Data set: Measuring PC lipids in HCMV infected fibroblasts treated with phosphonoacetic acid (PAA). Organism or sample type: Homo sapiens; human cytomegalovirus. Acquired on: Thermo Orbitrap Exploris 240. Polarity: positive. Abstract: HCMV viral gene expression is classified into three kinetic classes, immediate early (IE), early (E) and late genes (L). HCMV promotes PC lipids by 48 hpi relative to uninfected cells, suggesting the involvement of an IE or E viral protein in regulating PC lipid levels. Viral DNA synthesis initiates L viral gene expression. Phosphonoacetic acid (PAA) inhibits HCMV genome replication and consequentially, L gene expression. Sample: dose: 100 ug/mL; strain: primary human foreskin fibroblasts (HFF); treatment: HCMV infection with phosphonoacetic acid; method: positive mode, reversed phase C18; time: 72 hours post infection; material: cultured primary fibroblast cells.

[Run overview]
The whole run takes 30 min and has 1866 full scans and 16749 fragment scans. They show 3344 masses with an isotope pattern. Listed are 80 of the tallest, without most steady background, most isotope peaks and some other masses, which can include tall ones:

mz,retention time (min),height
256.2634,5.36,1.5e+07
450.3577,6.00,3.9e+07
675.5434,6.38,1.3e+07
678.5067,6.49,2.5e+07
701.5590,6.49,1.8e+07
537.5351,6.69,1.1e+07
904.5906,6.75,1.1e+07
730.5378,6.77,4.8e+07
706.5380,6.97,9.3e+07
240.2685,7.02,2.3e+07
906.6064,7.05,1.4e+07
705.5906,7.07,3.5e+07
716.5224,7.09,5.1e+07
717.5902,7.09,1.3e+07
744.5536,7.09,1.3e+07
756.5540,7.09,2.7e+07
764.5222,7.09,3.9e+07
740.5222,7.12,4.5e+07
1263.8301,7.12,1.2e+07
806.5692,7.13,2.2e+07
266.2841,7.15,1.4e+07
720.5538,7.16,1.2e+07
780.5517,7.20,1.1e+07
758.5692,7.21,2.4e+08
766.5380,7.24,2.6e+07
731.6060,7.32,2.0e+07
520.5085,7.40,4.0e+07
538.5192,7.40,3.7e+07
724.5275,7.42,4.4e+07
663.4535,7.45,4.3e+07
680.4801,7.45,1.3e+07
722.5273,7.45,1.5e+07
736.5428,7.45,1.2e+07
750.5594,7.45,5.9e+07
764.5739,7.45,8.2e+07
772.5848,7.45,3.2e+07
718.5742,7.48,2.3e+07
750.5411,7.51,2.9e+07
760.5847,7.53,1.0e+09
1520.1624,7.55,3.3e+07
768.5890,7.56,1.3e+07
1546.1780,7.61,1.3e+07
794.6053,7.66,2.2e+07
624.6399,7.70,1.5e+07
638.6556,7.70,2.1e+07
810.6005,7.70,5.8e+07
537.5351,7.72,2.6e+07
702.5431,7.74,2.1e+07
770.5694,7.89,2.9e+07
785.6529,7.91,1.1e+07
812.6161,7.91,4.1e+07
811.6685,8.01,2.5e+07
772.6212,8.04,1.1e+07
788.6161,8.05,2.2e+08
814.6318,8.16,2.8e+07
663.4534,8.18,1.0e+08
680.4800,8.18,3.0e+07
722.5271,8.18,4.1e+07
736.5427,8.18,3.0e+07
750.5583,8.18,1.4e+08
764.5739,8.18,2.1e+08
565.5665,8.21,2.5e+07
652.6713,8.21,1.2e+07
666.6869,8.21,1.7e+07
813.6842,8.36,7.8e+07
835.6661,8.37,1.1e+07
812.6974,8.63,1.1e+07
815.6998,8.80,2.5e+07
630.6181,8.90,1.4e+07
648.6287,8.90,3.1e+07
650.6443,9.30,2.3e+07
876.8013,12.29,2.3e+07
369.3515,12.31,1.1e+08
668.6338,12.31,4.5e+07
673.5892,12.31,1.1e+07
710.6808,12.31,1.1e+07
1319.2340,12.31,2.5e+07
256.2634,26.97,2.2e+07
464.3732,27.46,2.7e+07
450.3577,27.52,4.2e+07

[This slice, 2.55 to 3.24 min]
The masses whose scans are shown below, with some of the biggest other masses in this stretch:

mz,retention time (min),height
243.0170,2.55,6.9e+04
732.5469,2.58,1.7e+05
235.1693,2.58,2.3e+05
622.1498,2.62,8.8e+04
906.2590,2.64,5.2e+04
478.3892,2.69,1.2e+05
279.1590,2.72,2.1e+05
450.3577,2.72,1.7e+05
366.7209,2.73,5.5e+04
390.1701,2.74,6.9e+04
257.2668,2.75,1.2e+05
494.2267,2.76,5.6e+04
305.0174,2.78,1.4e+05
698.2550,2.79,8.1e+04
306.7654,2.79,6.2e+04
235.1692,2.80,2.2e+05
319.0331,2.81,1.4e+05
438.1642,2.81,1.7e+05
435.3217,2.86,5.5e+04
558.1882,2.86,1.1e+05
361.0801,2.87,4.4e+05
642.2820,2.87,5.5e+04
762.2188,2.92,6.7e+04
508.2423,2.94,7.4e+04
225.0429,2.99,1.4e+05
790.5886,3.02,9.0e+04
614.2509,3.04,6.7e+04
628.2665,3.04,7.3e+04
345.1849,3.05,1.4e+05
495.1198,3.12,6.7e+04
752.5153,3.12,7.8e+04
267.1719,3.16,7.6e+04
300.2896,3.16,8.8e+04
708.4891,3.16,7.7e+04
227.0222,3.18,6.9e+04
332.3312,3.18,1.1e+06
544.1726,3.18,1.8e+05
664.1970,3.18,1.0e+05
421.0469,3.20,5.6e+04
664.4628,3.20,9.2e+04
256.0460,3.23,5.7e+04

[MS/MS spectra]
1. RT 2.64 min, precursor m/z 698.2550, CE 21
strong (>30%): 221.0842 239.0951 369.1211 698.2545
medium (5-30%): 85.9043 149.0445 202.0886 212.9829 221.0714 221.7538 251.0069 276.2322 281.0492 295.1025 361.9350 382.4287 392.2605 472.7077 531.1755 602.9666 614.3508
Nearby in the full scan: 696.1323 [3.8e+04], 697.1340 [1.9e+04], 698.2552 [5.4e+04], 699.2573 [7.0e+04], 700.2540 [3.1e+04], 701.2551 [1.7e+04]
Reads as siloxane background ion. A better scan would help confirm this. (p = 0.93)

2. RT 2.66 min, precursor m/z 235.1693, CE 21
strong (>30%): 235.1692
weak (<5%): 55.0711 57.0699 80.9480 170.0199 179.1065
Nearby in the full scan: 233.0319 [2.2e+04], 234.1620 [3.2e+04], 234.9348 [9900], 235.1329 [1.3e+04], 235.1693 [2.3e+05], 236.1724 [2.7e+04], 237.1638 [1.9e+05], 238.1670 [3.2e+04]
Likely formula C15H22O2 ([M+H]+, ion C15H23O2+).

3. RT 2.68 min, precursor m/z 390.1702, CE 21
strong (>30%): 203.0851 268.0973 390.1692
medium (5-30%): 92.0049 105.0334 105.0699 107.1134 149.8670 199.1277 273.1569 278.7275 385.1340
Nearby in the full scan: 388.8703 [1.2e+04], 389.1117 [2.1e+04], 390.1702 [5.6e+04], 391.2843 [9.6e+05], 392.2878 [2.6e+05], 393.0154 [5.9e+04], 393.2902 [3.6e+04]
Best ion formula, uncertain: C24H24NO4+. A better scan would help confirm this. (p = 0.74).
Peaks:
m/z 105.0334 C7H5O+
m/z 105.0699 C8H9+
m/z 203.0851 C16H11+
m/z 268.0973 C16H14NO3+
m/z 390.1692 C24H24NO4+ precursor
Chance of each structure for C24H23NO4 [M+H]+:
0.23 CCN(CCc1ccccc1)c1ccc(C(=O)c2ccccc2C(=O)O)c(O)c1
0.77 none of these

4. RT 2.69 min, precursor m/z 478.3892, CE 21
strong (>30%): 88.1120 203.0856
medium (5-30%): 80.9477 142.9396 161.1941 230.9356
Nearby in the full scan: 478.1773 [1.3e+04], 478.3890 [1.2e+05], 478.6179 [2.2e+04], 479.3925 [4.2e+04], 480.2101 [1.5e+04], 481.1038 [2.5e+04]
Best ion formula, uncertain: C29H52NO4+.

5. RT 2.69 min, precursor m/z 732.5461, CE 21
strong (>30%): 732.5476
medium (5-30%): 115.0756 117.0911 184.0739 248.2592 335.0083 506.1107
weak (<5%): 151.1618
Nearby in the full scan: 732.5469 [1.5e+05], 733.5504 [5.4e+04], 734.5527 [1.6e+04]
Unassigned.

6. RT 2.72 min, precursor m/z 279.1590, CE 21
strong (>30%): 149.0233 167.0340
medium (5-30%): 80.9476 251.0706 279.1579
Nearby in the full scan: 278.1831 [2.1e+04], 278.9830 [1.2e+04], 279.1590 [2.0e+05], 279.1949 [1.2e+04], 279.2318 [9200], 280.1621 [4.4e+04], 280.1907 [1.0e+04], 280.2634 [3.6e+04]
Tentatively MEHP, CCCCC(CC)COC(=O)c1ccccc1C(=O)O (C16H22O4, [M+H]+). (p = 0.66). Likely class: Benzene and substituted derivatives.
Peaks:
m/z 149.0233 C8H5O3+
m/z 167.0340 C8H7O4+
m/z 279.1579 C16H23O4+ precursor
Chance of each structure for C16H22O4 [M+H]+:
0.66 MEHP, CCCCC(CC)COC(=O)c1ccccc1C(=O)O
0.04 Octyl hydrogen phthalate, CCCCCCCCOC(=O)c1ccccc1C(=O)O
0.30 none of these

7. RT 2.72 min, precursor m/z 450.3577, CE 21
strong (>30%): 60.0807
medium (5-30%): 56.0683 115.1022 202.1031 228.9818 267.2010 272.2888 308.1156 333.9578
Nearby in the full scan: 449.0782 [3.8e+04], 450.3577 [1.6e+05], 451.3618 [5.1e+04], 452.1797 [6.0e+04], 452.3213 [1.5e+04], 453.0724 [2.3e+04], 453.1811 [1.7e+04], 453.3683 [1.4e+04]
Best ion formula, uncertain: C27H48NO4+. Some main peaks are unassigned, so the spectrum may be mixed.

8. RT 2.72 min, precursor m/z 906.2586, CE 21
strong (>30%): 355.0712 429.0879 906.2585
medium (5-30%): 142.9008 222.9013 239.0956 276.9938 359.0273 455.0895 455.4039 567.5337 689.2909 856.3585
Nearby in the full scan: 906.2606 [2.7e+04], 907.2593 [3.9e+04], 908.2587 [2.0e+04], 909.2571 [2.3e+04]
Reads as siloxane background ion. A better scan would help confirm this. (p = 0.93)

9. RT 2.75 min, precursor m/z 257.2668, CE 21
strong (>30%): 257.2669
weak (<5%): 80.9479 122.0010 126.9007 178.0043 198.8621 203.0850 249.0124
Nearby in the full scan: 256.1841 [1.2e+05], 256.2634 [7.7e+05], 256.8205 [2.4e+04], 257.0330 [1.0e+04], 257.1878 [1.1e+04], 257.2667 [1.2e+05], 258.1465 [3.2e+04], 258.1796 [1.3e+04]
Best ion formula, uncertain: C16H34NO+. What was isolated is the M+1 isotope of that ion.

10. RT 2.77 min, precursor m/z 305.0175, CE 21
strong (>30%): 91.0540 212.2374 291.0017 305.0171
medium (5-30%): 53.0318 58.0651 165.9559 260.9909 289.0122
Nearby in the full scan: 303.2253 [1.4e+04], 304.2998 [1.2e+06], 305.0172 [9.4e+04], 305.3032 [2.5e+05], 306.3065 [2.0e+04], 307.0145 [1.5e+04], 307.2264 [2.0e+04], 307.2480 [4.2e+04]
No confident match or formula. The spectrum may be mixed.

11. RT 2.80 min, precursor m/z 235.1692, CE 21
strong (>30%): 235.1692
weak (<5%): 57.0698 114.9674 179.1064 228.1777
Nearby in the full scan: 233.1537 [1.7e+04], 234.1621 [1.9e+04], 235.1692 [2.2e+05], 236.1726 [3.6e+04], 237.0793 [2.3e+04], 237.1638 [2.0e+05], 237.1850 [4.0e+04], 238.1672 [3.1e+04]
[M+H]+ of C15H22O2; a weak lead is 3,5-Ditert-butyl-4-hydroxybenzaldehyde, CC(C)(C)c1cc(C=O)cc(C(C)(C)C)c1O or something close to it. (p = 0.52).
Peaks:
m/z 57.0698 C4H9+
m/z 179.1064 C11H15O2+ (C4H8 lost)
m/z 235.1692 C15H23O2+ precursor
Chance of each structure for C15H22O2 [M+H]+:
0.36 3,5-Ditert-butyl-4-hydroxybenzaldehyde, CC(C)(C)c1cc(C=O)cc(C(C)(C)C)c1O
0.13 3,5-Di-tert-butylsalicylaldehyde, CC(C)(C)c1cc(C=O)c(O)c(C(C)(C)C)c1
0.05 1-(4-butoxyphenyl)pentan-1-one, CCCCOc1ccc(C(=O)CCCC)cc1
0.46 none of these

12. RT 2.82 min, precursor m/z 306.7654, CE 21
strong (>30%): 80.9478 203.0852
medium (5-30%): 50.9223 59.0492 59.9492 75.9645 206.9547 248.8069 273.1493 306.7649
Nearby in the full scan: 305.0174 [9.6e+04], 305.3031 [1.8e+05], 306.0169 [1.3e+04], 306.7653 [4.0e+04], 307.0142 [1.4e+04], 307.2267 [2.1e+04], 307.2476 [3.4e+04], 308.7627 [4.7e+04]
Reads as inorganic or metal-containing ion. (p = 0.65) The spectrum may be mixed.

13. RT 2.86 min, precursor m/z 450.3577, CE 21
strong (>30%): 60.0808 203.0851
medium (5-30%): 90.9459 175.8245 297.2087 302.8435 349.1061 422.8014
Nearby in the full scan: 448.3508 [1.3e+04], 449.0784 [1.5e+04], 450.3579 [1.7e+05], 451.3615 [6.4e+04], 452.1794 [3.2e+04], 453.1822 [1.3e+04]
Best ion formula, uncertain: C27H48NO4+. A better scan would help confirm this.

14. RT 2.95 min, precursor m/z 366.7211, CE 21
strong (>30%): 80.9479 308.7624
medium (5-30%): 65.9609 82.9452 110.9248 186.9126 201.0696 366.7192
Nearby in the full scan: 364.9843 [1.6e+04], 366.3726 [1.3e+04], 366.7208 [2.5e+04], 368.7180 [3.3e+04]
Reads as inorganic or metal-containing ion. (p = 0.80)

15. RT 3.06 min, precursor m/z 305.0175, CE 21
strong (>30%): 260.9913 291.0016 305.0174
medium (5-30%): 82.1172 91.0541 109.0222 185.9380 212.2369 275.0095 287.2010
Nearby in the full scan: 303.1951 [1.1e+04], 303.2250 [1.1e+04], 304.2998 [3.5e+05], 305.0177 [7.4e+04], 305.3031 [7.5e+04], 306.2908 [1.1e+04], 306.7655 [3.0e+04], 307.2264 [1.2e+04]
Candidate ion formulas, none certain: C7H13O11S+, score 0.27. The spectrum may be mixed.

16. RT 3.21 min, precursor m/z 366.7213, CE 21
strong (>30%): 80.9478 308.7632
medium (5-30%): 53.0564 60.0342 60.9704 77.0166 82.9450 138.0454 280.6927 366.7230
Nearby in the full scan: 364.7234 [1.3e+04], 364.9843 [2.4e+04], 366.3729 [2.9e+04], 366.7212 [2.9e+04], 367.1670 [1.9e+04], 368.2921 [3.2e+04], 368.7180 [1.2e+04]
Reads as inorganic or metal-containing ion. (p = 0.65) The spectrum may be mixed.

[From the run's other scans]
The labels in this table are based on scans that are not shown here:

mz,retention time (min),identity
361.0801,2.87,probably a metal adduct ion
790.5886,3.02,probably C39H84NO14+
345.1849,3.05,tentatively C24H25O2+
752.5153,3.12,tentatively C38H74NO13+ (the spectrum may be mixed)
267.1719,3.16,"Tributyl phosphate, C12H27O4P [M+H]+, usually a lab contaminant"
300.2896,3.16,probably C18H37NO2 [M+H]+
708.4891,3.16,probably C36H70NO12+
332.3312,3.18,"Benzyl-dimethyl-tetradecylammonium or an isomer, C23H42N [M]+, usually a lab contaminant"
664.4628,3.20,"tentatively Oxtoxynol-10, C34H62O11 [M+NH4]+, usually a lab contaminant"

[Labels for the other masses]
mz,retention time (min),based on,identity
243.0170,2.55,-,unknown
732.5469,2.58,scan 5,unknown
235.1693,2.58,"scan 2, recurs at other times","probably C15H22O2 [M+H]+ (perhaps background, or a peak's tail)"
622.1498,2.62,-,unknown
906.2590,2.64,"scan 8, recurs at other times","probably a siloxane background ion (perhaps background, or a peak's tail)"
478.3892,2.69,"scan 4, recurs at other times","tentatively C29H52NO4+ (perhaps background, or a peak's tail)"
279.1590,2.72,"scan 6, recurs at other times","tentatively MEHP, C16H22O4 [M+H]+, usually a lab contaminant (perhaps background, or a peak's tail)"
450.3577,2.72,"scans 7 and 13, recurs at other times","tentatively C27H48NO4+ (the spectrum may be mixed) (perhaps background, or a peak's tail)"
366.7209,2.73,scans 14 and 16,probably an inorganic or metal-containing ion
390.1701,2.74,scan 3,tentatively C24H24NO4+
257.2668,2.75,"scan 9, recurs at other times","perhaps an isotope peak of C16H34NO+ (perhaps background, or a peak's tail)"
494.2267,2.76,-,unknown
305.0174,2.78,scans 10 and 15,unknown
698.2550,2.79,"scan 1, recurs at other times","probably a siloxane background ion (perhaps background, or a peak's tail)"
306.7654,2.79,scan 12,probably an inorganic or metal-containing ion
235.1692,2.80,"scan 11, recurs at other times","tentatively 3,5-Ditert-butyl-4-hydroxybenzaldehyde or an isomer, C15H22O2 [M+H]+, usually a lab contaminant (perhaps background, or a peak's tail)"
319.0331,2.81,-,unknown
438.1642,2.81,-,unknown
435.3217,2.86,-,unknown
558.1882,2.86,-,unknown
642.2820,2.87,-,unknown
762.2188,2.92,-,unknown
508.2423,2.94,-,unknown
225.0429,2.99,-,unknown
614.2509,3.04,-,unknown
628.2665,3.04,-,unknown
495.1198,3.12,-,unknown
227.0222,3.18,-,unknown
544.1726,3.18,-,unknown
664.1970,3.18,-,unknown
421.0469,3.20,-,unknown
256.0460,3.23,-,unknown